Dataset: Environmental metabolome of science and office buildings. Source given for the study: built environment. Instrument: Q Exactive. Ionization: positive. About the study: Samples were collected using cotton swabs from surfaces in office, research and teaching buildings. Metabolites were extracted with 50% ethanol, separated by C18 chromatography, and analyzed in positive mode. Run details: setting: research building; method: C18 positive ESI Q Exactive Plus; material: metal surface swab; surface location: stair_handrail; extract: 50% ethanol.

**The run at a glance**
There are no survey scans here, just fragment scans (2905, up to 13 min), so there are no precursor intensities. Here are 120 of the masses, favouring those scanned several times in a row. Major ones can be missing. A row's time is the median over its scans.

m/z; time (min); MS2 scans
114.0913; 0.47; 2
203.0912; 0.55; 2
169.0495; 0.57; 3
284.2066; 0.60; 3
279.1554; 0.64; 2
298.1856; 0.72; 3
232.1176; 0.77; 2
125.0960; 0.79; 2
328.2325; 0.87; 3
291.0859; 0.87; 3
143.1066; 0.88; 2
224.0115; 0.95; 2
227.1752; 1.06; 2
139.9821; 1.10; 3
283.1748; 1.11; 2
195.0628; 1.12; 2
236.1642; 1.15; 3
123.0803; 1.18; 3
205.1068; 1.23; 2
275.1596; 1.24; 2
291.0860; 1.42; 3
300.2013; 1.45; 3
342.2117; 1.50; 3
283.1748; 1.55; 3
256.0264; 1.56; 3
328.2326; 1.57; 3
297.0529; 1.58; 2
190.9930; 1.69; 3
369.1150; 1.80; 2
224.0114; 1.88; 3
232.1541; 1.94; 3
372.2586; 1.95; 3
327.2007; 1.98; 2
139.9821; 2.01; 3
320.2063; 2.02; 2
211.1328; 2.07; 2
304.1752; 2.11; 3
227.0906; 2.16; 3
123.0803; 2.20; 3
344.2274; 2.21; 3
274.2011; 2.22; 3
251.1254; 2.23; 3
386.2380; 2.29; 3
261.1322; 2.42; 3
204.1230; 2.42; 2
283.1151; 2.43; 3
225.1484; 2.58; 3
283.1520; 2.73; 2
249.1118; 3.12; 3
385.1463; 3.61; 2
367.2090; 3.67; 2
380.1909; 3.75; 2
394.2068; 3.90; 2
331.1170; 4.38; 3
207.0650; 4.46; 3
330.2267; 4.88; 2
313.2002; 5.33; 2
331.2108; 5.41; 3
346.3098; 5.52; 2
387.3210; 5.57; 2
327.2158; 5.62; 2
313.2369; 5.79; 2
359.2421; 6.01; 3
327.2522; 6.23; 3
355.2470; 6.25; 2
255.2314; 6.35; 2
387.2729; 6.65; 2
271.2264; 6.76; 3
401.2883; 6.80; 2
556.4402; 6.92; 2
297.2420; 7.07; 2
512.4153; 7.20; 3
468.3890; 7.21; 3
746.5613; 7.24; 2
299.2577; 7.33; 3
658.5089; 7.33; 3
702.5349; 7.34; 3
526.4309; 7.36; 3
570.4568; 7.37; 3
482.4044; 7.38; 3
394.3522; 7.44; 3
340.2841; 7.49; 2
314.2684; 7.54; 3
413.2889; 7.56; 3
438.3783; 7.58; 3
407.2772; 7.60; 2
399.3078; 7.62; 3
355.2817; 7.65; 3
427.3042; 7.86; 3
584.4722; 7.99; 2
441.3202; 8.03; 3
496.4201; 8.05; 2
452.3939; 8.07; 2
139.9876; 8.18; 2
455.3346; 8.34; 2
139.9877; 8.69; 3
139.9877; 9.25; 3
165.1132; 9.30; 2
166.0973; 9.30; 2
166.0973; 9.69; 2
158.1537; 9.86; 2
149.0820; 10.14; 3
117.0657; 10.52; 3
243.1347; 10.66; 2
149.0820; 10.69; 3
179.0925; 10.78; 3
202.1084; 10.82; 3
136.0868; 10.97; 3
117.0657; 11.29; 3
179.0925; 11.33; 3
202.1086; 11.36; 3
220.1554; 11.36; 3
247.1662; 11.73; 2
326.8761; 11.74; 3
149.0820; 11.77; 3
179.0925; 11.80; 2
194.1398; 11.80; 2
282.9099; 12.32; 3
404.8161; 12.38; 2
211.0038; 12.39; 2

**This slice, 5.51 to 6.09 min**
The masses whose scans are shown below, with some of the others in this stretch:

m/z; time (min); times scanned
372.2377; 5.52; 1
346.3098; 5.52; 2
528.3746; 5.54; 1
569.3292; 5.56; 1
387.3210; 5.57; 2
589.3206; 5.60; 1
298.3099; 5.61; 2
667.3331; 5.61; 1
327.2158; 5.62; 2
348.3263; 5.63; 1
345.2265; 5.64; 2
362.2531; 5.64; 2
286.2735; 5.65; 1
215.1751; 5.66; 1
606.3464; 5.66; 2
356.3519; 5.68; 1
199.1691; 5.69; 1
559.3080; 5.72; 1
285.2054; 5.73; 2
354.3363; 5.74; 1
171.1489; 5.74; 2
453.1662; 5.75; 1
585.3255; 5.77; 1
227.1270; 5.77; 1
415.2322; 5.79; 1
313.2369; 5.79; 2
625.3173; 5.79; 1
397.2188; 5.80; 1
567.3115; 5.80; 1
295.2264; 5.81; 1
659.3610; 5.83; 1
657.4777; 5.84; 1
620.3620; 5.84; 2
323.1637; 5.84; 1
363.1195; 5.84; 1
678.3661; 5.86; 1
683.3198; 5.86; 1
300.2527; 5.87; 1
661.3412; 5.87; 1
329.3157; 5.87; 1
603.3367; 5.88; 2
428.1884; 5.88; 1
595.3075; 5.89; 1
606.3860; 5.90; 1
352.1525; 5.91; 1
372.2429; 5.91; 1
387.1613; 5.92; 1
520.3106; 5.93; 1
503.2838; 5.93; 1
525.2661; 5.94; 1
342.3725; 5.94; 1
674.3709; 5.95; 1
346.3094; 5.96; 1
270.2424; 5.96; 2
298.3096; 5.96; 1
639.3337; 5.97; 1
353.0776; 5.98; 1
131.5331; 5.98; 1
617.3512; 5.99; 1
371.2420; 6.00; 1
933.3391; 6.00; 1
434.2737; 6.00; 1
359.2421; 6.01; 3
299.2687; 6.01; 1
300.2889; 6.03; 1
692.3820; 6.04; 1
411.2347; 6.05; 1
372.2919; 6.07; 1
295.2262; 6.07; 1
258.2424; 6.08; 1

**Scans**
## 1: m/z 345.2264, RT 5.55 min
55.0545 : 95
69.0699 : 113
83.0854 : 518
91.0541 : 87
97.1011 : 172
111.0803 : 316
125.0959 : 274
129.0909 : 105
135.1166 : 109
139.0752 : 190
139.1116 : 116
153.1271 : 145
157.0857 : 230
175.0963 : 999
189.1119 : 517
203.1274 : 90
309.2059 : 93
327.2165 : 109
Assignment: Ion C18H33O6+, likely [M+H]+ of C18H32O6; structure open.
Assigned peaks: 327.2165 C18H31O5+; 309.2059 C18H29O4+; 203.1274 C10H19O4+; 189.1119 C9H17O4+; 175.0963 C8H15O4+; 157.0857 C8H13O3+; 153.1271 C10H17O+; 139.1116 C9H15O+; 139.0752 C8H11O2+; 135.1166 C10H15+; 129.0909 C7H13O2+; 125.0959 C8H13O+; 111.0803 C7H11O+; 97.1011 C7H13+; 91.0541 C7H7+; 83.0854 C6H11+; 69.0699 C5H9+; 55.0545 C4H7+
Ranked candidates for C18H32O6 [M+H]+: O=C(O)CCCCCCCCCOC(=O)CCCCCCC(=O)O (in silico), p=10%; something else, p=90%

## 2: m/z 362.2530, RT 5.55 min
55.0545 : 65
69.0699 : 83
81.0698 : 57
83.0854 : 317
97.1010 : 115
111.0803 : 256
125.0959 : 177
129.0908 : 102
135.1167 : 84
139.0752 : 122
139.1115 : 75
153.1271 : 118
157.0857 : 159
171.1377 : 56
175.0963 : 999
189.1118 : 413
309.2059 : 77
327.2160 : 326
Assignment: Ion C18H36NO6+, likely [M+NH4]+ of C18H32O6; structure open.
Assigned peaks: 327.2160 C18H31O5+; 309.2059 C18H29O4+; 189.1118 C9H17O4+; 175.0963 C8H15O4+; 171.1377 C10H19O2+; 157.0857 C8H13O3+; 153.1271 C10H17O+; 139.1115 C9H15O+; 139.0752 C8H11O2+; 135.1167 C10H15+; 129.0908 C7H13O2+; 125.0959 C8H13O+; 111.0803 C7H11O+; 97.1010 C7H13+; 83.0854 C6H11+; 81.0698 C6H9+; 69.0699 C5H9+; 55.0545 C4H7+

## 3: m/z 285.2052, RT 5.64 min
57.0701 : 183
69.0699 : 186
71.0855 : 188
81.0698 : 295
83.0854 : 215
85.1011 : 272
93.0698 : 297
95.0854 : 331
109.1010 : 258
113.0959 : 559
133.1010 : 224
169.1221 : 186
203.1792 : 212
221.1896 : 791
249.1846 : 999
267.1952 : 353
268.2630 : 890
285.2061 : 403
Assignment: The ion is C16H29O4+.
Assigned peaks: 285.2061 C16H29O4+ (precursor); 267.1952 C16H27O3+; 249.1846 C16H25O2+; 221.1896 C15H25O+; 203.1792 C15H23+; 169.1221 C10H17O2+; 133.1010 C10H13+; 113.0959 C7H13O+; 109.1010 C8H13+; 95.0854 C7H11+; 93.0698 C7H9+; 85.1011 C6H13+; 83.0854 C6H11+; 81.0698 C6H9+; 71.0855 C5H11+; 69.0699 C5H9+; 57.0701 C4H9+

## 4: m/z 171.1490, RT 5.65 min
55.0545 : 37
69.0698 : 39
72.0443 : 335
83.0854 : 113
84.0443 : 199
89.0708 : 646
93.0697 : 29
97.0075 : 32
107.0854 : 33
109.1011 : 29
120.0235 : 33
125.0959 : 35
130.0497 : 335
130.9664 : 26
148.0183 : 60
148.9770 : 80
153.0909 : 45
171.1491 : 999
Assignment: Ion C9H19N2O+, likely [M+H]+ of C9H18N2O; structure open.
Assigned peaks: 171.1491 C9H19N2O+ (precursor); 125.0959 C8H13O+; 109.1011 C8H13+; 107.0854 C8H11+; 93.0697 C7H9+; 89.0708 C3H9N2O+; 84.0443 C4H6NO+; 83.0854 C6H11+; 72.0443 C3H6NO+; 69.0698 C5H9+; 55.0545 C4H7+
Ranked candidates for C9H18N2O [M+H]+: 3-Cyclohexyl-1,1-dimethylurea, CN(C)C(=O)NC1CCCCC1, p=14%; something else, p=86%

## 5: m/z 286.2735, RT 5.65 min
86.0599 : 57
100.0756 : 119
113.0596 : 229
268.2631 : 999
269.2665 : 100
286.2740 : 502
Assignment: Ion C17H36NO2+, likely [M+H]+ of C17H35NO2; structure open.
Assigned peaks: 286.2740 C17H36NO2+ (precursor); 268.2631 C17H34NO+; 113.0596 C6H9O2+; 100.0756 C5H10NO+; 86.0599 C4H8NO+

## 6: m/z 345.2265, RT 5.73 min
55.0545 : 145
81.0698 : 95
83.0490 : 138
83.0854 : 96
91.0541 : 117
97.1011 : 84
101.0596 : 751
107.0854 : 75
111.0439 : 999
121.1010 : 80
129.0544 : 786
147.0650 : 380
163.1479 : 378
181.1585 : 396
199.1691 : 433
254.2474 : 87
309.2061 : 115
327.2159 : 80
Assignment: Ion C18H33O6+, likely [M+H]+ of C18H32O6; structure open.
Assigned peaks: 327.2159 C18H31O5+; 309.2061 C18H29O4+; 199.1691 C12H23O2+; 181.1585 C12H21O+; 163.1479 C12H19+; 147.0650 C6H11O4+; 129.0544 C6H9O3+; 121.1010 C9H13+; 111.0439 C6H7O2+; 107.0854 C8H11+; 101.0596 C5H9O2+; 97.1011 C7H13+; 91.0541 C7H7+; 83.0854 C6H11+; 83.0490 C5H7O+; 81.0698 C6H9+; 55.0545 C4H7+
Ranked candidates for C18H32O6 [M+H]+: O=C(O)CCCCCCCCCCCOC(=O)CCCCC(=O)O (in silico), p=12%; something else, p=88%

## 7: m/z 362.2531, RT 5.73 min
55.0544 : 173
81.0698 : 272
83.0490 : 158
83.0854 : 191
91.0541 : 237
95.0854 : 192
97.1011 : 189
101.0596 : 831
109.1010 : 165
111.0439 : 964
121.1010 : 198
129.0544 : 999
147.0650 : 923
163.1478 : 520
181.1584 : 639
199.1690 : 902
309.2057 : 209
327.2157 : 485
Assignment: Ion C18H36NO6+, likely [M+NH4]+ of C18H32O6; structure open.
Assigned peaks: 327.2157 C18H31O5+; 309.2057 C18H29O4+; 199.1690 C12H23O2+; 181.1584 C12H21O+; 163.1478 C12H19+; 147.0650 C6H11O4+; 129.0544 C6H9O3+; 121.1010 C9H13+; 111.0439 C6H7O2+; 109.1010 C8H13+; 101.0596 C5H9O2+; 97.1011 C7H13+; 95.0854 C7H11+; 91.0541 C7H7+; 83.0854 C6H11+; 83.0490 C5H7O+; 81.0698 C6H9+; 55.0544 C4H7+
Ranked candidates for C18H32O6 [M+NH4]+: O=C(O)CCCCCCCCCCCOC(=O)CCCCC(=O)O (in silico), p=12%; something else, p=88%

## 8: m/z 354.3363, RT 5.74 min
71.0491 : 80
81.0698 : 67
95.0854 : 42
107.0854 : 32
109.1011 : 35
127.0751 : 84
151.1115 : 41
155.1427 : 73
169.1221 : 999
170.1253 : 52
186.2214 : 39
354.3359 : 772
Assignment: Best ion formula, uncertain: C22H44NO2+.
Assigned peaks: 354.3359 C22H44NO2+ (precursor); 169.1221 C10H17O2+; 155.1427 C10H19O+; 151.1115 C10H15O+; 127.0751 C7H11O2+; 95.0854 C7H11+; 81.0698 C6H9+; 71.0491 C4H7O+

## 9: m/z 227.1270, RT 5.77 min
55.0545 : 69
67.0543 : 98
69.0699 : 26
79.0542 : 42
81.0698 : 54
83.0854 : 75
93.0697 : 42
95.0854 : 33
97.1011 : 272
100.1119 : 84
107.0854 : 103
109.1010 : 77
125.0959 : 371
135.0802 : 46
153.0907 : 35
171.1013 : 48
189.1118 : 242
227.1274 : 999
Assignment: The ion is C12H19O4+. Possibly formed in the source.
Assigned peaks: 227.1274 C12H19O4+ (precursor); 189.1118 C9H17O4+; 171.1013 C9H15O3+; 153.0907 C9H13O2+; 135.0802 C9H11O+; 125.0959 C8H13O+; 109.1010 C8H13+; 107.0854 C8H11+; 97.1011 C7H13+; 95.0854 C7H11+; 93.0697 C7H9+; 83.0854 C6H11+; 81.0698 C6H9+; 79.0542 C6H7+; 69.0699 C5H9+; 67.0543 C5H7+; 55.0545 C4H7+

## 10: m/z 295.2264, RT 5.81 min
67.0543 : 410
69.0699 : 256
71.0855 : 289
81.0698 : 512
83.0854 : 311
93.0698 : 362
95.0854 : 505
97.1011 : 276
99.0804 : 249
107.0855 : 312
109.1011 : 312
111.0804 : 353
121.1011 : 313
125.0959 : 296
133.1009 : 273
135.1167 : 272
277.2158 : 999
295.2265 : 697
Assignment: The ion is C18H31O3+.
Assigned peaks: 295.2265 C18H31O3+ (precursor); 277.2158 C18H29O2+; 135.1167 C10H15+; 133.1009 C10H13+; 125.0959 C8H13O+; 121.1011 C9H13+; 111.0804 C7H11O+; 109.1011 C8H13+; 107.0855 C8H11+; 99.0804 C6H11O+; 97.1011 C7H13+; 95.0854 C7H11+; 93.0698 C7H9+; 83.0854 C6H11+; 81.0698 C6H9+; 71.0855 C5H11+; 69.0699 C5H9+; 67.0543 C5H7+

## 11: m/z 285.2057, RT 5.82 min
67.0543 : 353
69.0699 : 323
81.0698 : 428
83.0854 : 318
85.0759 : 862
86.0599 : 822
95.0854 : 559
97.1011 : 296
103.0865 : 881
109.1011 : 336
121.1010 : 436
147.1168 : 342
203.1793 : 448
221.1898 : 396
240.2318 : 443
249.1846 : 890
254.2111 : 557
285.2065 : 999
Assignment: The ion is C16H29O4+.
Assigned peaks: 285.2065 C16H29O4+ (precursor); 249.1846 C16H25O2+; 221.1898 C15H25O+; 203.1793 C15H23+; 147.1168 C11H15+; 121.1010 C9H13+; 109.1011 C8H13+; 97.1011 C7H13+; 95.0854 C7H11+; 83.0854 C6H11+; 81.0698 C6H9+; 69.0699 C5H9+; 67.0543 C5H7+

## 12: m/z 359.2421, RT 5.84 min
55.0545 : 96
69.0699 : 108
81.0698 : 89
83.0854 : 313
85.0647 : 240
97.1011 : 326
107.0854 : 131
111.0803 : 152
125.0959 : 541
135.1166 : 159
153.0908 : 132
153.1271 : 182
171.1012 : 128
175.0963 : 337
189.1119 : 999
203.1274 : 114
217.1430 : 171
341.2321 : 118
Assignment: Ion C19H35O6+, likely [M+H]+ of C19H34O6; structure open.
Assigned peaks: 341.2321 C19H33O5+; 217.1430 C11H21O4+; 203.1274 C10H19O4+; 189.1119 C9H17O4+; 175.0963 C8H15O4+; 171.1012 C9H15O3+; 153.1271 C10H17O+; 153.0908 C9H13O2+; 135.1166 C10H15+; 125.0959 C8H13O+; 111.0803 C7H11O+; 107.0854 C8H11+; 97.1011 C7H13+; 85.0647 C5H9O+; 83.0854 C6H11+; 81.0698 C6H9+; 69.0699 C5H9+; 55.0545 C4H7+

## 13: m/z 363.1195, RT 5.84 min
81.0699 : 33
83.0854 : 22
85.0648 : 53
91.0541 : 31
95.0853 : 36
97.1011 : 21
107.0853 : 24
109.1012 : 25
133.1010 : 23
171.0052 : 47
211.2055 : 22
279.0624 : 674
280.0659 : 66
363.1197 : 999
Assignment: Ion C20H20NaO5+, likely [M+Na]+ of C20H20O5; structure open.
Assigned peaks: 363.1197 C20H20NaO5+ (precursor); 279.0624 C15H12NaO4+; 95.0853 C7H11+; 91.0541 C7H7+; 85.0648 C5H9O+; 81.0699 C6H9+

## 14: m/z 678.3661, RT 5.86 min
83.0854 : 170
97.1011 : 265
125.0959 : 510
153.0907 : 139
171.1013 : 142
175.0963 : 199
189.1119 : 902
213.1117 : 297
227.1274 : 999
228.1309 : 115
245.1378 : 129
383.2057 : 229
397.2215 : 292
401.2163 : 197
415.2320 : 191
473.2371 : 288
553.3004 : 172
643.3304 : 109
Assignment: Neutral losses: H2O + NH3 to 643.3304. Small ions: 171.1013 C9H15O3+, 125.0959 C8H13O+, 97.1011 C7H13+, 83.0854 C6H11+. Formula: undetermined. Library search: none.

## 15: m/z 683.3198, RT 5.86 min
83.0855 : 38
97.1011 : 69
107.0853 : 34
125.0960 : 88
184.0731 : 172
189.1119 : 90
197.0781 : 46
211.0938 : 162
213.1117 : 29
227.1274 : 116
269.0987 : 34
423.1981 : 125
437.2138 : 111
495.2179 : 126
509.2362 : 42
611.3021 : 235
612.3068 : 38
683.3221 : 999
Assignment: Small ions: 125.0960 C8H13O+, 107.0853 C8H11+, 97.1011 C7H13+, 83.0855 C6H11+. Formula: undetermined. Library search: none.

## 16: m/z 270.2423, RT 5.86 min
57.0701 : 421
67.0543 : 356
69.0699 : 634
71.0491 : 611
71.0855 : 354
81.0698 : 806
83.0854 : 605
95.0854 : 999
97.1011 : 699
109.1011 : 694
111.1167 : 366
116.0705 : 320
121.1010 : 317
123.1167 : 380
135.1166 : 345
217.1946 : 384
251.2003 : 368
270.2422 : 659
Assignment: The ion is C16H32NO2+.
Assigned peaks: 270.2422 C16H32NO2+ (precursor); 217.1946 C16H25+; 135.1166 C10H15+; 123.1167 C9H15+; 121.1010 C9H13+; 111.1167 C8H15+; 109.1011 C8H13+; 97.1011 C7H13+; 95.0854 C7H11+; 83.0854 C6H11+; 81.0698 C6H9+; 71.0855 C5H11+; 71.0491 C4H7O+; 69.0699 C5H9+; 67.0543 C5H7+; 57.0701 C4H9+

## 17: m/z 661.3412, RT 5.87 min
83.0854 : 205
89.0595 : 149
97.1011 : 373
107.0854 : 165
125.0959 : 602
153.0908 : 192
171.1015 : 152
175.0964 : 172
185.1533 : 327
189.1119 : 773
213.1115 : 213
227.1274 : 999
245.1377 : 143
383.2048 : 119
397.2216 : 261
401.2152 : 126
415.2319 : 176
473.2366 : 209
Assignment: Candidate ion formulas, none certain: C32H53O14+ 0.64. Under C32H53O14+: assigned product ions: 473.2366 C23H37O10+, 415.2319 C21H35O8+, 401.2152 C20H33O8+, 397.2216 C21H33O7+, 383.2048 C20H31O7+, 245.1377 C12H21O5+, 227.1274 C12H19O4+, 213.1115 C11H17O4+, 189.1119 C9H17O4+, 185.1533 C11H21O2+, 175.0964 C8H15O4+, 171.1015 C9H15O3+, 153.0908 C9H13O2+, 125.0959 C8H13O+, 107.0854 C8H11+, 97.1011 C7H13+, 89.0595 C4H9O2+, 83.0854 C6H11+. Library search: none.

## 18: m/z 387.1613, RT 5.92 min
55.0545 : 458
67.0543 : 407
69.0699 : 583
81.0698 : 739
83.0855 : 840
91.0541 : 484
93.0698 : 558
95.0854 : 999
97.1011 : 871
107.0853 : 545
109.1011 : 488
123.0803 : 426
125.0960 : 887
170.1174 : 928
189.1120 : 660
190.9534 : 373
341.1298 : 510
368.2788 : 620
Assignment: Small ions: 170.1174 C9H16NO2+, 125.0960 C8H13O+, 123.0803 C8H11O+, 109.1011 C8H13+, 107.0853 C8H11+, 97.1011 C7H13+, 95.0854 C7H11+, 93.0698 C7H9+, 91.0541 C7H7+, 83.0855 C6H11+, 81.0698 C6H9+, 69.0699 C5H9+, 67.0543 C5H7+, 55.0545 C4H7+. Candidate ion formulas, none certain: C14H31N2O6S2+ 0.12; C13H27N2O11+ 0.11. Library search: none.

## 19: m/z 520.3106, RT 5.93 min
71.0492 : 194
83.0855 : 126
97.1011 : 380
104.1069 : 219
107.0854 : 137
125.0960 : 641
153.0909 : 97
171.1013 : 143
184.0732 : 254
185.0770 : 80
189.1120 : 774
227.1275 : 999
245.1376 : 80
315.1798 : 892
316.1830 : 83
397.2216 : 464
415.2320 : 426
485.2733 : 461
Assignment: The ion is C25H46NO10+.
Assigned peaks: 485.2733 C25H41O9+; 415.2320 C21H35O8+; 315.1798 C16H27O6+; 245.1376 C12H21O5+; 227.1275 C12H19O4+; 189.1120 C9H17O4+; 171.1013 C9H15O3+; 153.0909 C9H13O2+; 125.0960 C8H13O+; 107.0854 C8H11+; 97.1011 C7H13+; 83.0855 C6H11+; 71.0492 C4H7O+

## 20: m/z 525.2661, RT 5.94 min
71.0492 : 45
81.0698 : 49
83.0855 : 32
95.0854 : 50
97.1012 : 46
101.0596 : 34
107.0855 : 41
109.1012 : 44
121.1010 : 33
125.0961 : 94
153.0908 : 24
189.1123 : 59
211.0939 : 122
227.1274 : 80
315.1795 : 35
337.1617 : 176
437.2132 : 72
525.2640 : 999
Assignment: Best ion formula, uncertain: C25H42NaO10+.
Assigned peaks: 525.2640 C25H42NaO10+ (precursor); 437.2132 C21H34NaO8+; 337.1617 C16H26NaO6+; 315.1795 C16H27O6+; 227.1274 C12H19O4+; 211.0939 C9H16NaO4+; 189.1123 C9H17O4+; 153.0908 C9H13O2+; 125.0961 C8H13O+; 121.1010 C9H13+; 109.1012 C8H13+; 107.0855 C8H11+; 101.0596 C5H9O2+; 97.1012 C7H13+; 95.0854 C7H11+; 83.0855 C6H11+; 81.0698 C6H9+; 71.0492 C4H7O+

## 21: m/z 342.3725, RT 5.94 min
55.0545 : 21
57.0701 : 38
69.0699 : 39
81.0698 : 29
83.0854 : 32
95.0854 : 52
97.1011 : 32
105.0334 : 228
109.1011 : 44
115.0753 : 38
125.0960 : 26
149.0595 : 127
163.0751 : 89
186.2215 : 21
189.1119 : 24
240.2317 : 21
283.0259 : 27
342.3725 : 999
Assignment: Best ion formula, uncertain: C22H48NO+. This scan alone may not settle the call.

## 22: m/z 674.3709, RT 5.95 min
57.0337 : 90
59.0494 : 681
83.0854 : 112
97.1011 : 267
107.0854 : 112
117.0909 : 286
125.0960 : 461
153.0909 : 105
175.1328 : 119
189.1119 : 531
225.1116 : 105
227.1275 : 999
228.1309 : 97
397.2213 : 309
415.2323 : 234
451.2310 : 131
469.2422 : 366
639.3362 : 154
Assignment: Small ions: 153.0909 C9H13O2+, 125.0960 C8H13O+, 117.0909 C6H13O2+, 107.0854 C8H11+, 97.1011 C7H13+, 83.0854 C6H11+, 59.0494 C3H7O+, 57.0337 C3H5O+. Formula: undetermined. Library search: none.

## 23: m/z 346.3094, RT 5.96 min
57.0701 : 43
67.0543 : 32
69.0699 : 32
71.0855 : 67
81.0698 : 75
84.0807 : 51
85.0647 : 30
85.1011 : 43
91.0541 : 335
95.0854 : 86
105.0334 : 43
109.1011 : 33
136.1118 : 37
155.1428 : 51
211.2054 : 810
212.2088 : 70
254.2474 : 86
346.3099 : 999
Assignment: Ion C23H40NO+, likely [M]+ of C23H40NO; structure open.
Assigned peaks: 346.3099 C23H40NO+ (precursor); 254.2474 C16H32NO+; 211.2054 C14H27O+; 155.1428 C10H19O+; 136.1118 C9H14N+; 109.1011 C8H13+; 105.0334 C7H5O+; 95.0854 C7H11+; 91.0541 C7H7+; 85.1011 C6H13+; 84.0807 C5H10N+; 81.0698 C6H9+; 71.0855 C5H11+; 67.0543 C5H7+; 57.0701 C4H9+
Ranked candidates for C23H40NO [M]+: CCCCCCCCCC(=O)CCCC[N+](C)(C)Cc1ccccc1 (in silico), p=19%; something else, p=81%

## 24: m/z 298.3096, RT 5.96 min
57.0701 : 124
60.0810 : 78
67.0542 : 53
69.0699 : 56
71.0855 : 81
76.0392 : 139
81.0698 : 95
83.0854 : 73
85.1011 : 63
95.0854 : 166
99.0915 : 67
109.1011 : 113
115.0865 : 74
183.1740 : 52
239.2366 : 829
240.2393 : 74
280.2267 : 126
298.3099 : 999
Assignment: Ion C19H40NO+, likely [M]+ of C19H40NO; structure open.
Assigned peaks: 298.3099 C19H40NO+ (precursor); 239.2366 C16H31O+; 183.1740 C12H23O+; 109.1011 C8H13+; 95.0854 C7H11+; 85.1011 C6H13+; 83.0854 C6H11+; 81.0698 C6H9+; 71.0855 C5H11+; 69.0699 C5H9+; 67.0542 C5H7+; 60.0810 C3H10N+; 57.0701 C4H9+
Ranked candidates for C19H40NO [M]+: CCCCCCCCCCCCC(=O)CCC[N+](C)(C)C (in silico), p=15%; trimethyl(5-oxohexadecyl)azanium, CCCCCCCCCCCC(=O)CCCC[N+](C)(C)C, p=5%; something else, p=80%

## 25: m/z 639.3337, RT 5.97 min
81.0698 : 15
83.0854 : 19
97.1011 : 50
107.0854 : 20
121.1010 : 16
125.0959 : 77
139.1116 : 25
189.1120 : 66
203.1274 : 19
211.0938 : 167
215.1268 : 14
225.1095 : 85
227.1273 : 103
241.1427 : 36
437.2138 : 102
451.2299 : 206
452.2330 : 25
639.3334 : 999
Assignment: Best ion formula, uncertain: C31H52NaO12+.
Assigned peaks: 639.3334 C31H52NaO12+ (precursor); 451.2299 C22H36NaO8+; 437.2138 C21H34NaO8+; 241.1427 C13H21O4+; 227.1273 C12H19O4+; 225.1095 C10H18NaO4+; 215.1268 C11H19O4+; 211.0938 C9H16NaO4+; 203.1274 C10H19O4+; 189.1120 C9H17O4+; 139.1116 C9H15O+; 125.0959 C8H13O+; 121.1010 C9H13+; 107.0854 C8H11+; 97.1011 C7H13+; 83.0854 C6H11+; 81.0698 C6H9+

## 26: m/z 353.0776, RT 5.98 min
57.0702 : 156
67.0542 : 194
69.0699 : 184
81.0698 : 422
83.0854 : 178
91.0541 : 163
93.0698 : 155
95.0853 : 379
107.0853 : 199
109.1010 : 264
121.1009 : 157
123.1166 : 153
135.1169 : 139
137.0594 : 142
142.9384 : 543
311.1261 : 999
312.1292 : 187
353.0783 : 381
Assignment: Ion C18H18KO5+, likely [M+K]+ of C18H18O5; structure open. This scan alone may not settle the call.
Assigned peaks: 353.0783 C18H18KO5+ (precursor); 142.9384 C2KO5+; 137.0594 C8H9O2+; 135.1169 C10H15+; 121.1009 C9H13+; 109.1010 C8H13+; 107.0853 C8H11+; 95.0853 C7H11+; 93.0698 C7H9+; 91.0541 C7H7+; 83.0854 C6H11+; 81.0698 C6H9+; 69.0699 C5H9+; 67.0542 C5H7+; 57.0702 C4H9+

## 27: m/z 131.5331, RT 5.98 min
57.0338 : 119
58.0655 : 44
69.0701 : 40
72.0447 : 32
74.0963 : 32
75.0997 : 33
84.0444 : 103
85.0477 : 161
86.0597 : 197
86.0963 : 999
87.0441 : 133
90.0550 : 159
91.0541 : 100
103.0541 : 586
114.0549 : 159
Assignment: Formula: undetermined. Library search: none.

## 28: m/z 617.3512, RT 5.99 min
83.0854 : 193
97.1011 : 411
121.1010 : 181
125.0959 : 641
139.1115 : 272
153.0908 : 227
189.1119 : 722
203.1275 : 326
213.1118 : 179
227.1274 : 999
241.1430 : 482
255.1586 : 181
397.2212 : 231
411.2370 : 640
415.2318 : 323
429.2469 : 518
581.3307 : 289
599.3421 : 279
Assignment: Best ion formula, uncertain: C31H53O12+.
Assigned peaks: 599.3421 C31H51O11+; 581.3307 C31H49O10+; 429.2469 C22H37O8+; 415.2318 C21H35O8+; 411.2370 C22H35O7+; 397.2212 C21H33O7+; 255.1586 C14H23O4+; 241.1430 C13H21O4+; 227.1274 C12H19O4+; 213.1118 C11H17O4+; 203.1275 C10H19O4+; 189.1119 C9H17O4+; 153.0908 C9H13O2+; 139.1115 C9H15O+; 125.0959 C8H13O+; 121.1010 C9H13+; 97.1011 C7H13+; 83.0854 C6H11+

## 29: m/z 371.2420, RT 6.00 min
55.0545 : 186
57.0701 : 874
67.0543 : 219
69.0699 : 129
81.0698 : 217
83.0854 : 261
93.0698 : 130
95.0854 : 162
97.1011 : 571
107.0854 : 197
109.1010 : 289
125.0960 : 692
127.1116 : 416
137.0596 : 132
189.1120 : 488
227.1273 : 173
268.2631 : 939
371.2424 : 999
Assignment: Best ion formula, uncertain: C20H35O6+.
Assigned peaks: 371.2424 C20H35O6+ (precursor); 227.1273 C12H19O4+; 189.1120 C9H17O4+; 137.0596 C8H9O2+; 127.1116 C8H15O+; 125.0960 C8H13O+; 109.1010 C8H13+; 107.0854 C8H11+; 97.1011 C7H13+; 95.0854 C7H11+; 93.0698 C7H9+; 83.0854 C6H11+; 81.0698 C6H9+; 69.0699 C5H9+; 67.0543 C5H7+; 57.0701 C4H9+; 55.0545 C4H7+

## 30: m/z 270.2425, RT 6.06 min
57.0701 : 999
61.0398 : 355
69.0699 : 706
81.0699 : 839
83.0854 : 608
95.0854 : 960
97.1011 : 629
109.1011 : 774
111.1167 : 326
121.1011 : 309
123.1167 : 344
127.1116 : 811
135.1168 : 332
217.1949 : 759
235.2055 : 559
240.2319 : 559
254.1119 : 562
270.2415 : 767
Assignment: The ion is C16H32NO2+.
Assigned peaks: 270.2415 C16H32NO2+ (precursor); 240.2319 C15H30NO+; 235.2055 C16H27O+; 217.1949 C16H25+; 135.1168 C10H15+; 127.1116 C8H15O+; 123.1167 C9H15+; 121.1011 C9H13+; 111.1167 C8H15+; 109.1011 C8H13+; 97.1011 C7H13+; 95.0854 C7H11+; 83.0854 C6H11+; 81.0699 C6H9+; 69.0699 C5H9+; 57.0701 C4H9+

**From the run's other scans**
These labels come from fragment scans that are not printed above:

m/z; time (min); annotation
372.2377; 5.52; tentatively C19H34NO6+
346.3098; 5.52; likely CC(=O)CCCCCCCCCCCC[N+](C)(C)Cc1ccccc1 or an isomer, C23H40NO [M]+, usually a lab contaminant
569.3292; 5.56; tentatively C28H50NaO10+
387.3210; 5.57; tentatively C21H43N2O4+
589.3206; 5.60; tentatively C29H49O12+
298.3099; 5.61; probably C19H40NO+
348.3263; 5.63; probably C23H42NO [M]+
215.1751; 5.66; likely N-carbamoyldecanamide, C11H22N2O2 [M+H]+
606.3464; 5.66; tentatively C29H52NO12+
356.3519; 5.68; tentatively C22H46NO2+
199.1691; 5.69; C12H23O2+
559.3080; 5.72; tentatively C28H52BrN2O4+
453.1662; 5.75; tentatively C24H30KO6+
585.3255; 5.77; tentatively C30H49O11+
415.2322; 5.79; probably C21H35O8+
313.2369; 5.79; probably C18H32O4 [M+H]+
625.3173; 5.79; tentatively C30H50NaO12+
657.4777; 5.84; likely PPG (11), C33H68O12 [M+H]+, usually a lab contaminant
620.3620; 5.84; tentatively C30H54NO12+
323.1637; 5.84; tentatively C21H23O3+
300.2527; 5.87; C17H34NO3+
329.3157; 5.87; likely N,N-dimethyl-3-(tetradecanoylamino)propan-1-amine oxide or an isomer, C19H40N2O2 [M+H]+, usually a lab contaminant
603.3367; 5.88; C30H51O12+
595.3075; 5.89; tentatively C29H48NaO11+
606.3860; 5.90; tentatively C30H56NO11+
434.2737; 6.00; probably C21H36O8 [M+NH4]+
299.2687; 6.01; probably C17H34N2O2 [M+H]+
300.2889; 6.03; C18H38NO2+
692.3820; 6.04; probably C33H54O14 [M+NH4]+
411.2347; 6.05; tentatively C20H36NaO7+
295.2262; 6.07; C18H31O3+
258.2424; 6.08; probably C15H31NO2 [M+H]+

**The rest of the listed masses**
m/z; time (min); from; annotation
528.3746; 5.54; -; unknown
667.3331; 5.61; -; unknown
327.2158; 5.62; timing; probably [M+H-H2O]+ of the molecule that gives 345.2265 (C18H32O6)
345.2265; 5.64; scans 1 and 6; probably C18H32O6 [M+H]+
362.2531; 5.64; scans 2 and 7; probably C18H32O6 [M+NH4]+
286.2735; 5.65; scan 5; probably C17H35NO2 [M+H]+
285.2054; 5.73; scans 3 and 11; C16H29O4+
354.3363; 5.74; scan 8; tentatively C22H44NO2+
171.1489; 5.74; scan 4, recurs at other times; probably C9H18N2O [M+H]+ (perhaps background, or a peak's tail)
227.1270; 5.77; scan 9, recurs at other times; C12H19O4+ (perhaps background, or a peak's tail)
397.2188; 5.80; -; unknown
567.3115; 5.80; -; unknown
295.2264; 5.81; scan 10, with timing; probably [M+H-H2O]+ of the molecule that gives 313.2369 (C18H32O4)
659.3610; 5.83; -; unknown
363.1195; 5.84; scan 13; probably C20H20O5 [M+Na]+
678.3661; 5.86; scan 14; unknown
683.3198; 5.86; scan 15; unknown
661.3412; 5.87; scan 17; unknown
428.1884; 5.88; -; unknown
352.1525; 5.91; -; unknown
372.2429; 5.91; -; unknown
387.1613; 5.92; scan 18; unknown
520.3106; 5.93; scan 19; C25H46NO10+
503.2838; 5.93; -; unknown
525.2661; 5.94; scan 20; tentatively C25H42NaO10+
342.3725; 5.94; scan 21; tentatively C22H48NO+
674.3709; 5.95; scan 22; unknown
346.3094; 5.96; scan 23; probably C23H40NO [M]+
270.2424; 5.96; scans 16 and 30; C16H32NO2+
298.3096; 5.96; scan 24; probably C19H40NO [M]+
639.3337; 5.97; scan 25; tentatively C31H52NaO12+
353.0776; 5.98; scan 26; probably C18H18O5 [M+K]+
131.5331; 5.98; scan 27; unknown
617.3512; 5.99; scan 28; tentatively C31H53O12+
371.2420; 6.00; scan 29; tentatively C20H35O6+
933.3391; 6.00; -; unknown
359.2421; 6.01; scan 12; probably C19H34O6 [M+H]+
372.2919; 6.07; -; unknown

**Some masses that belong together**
- At 5.64 min, 2 masses probably come from one molecule, C18H32O6: 345.2265 [M+H]+ and 327.2158 [M+H-H2O]+.
- At 5.79 min, 2 masses probably come from one molecule, C18H32O4: 313.2369 [M+H]+ and 295.2264 [M+H-H2O]+.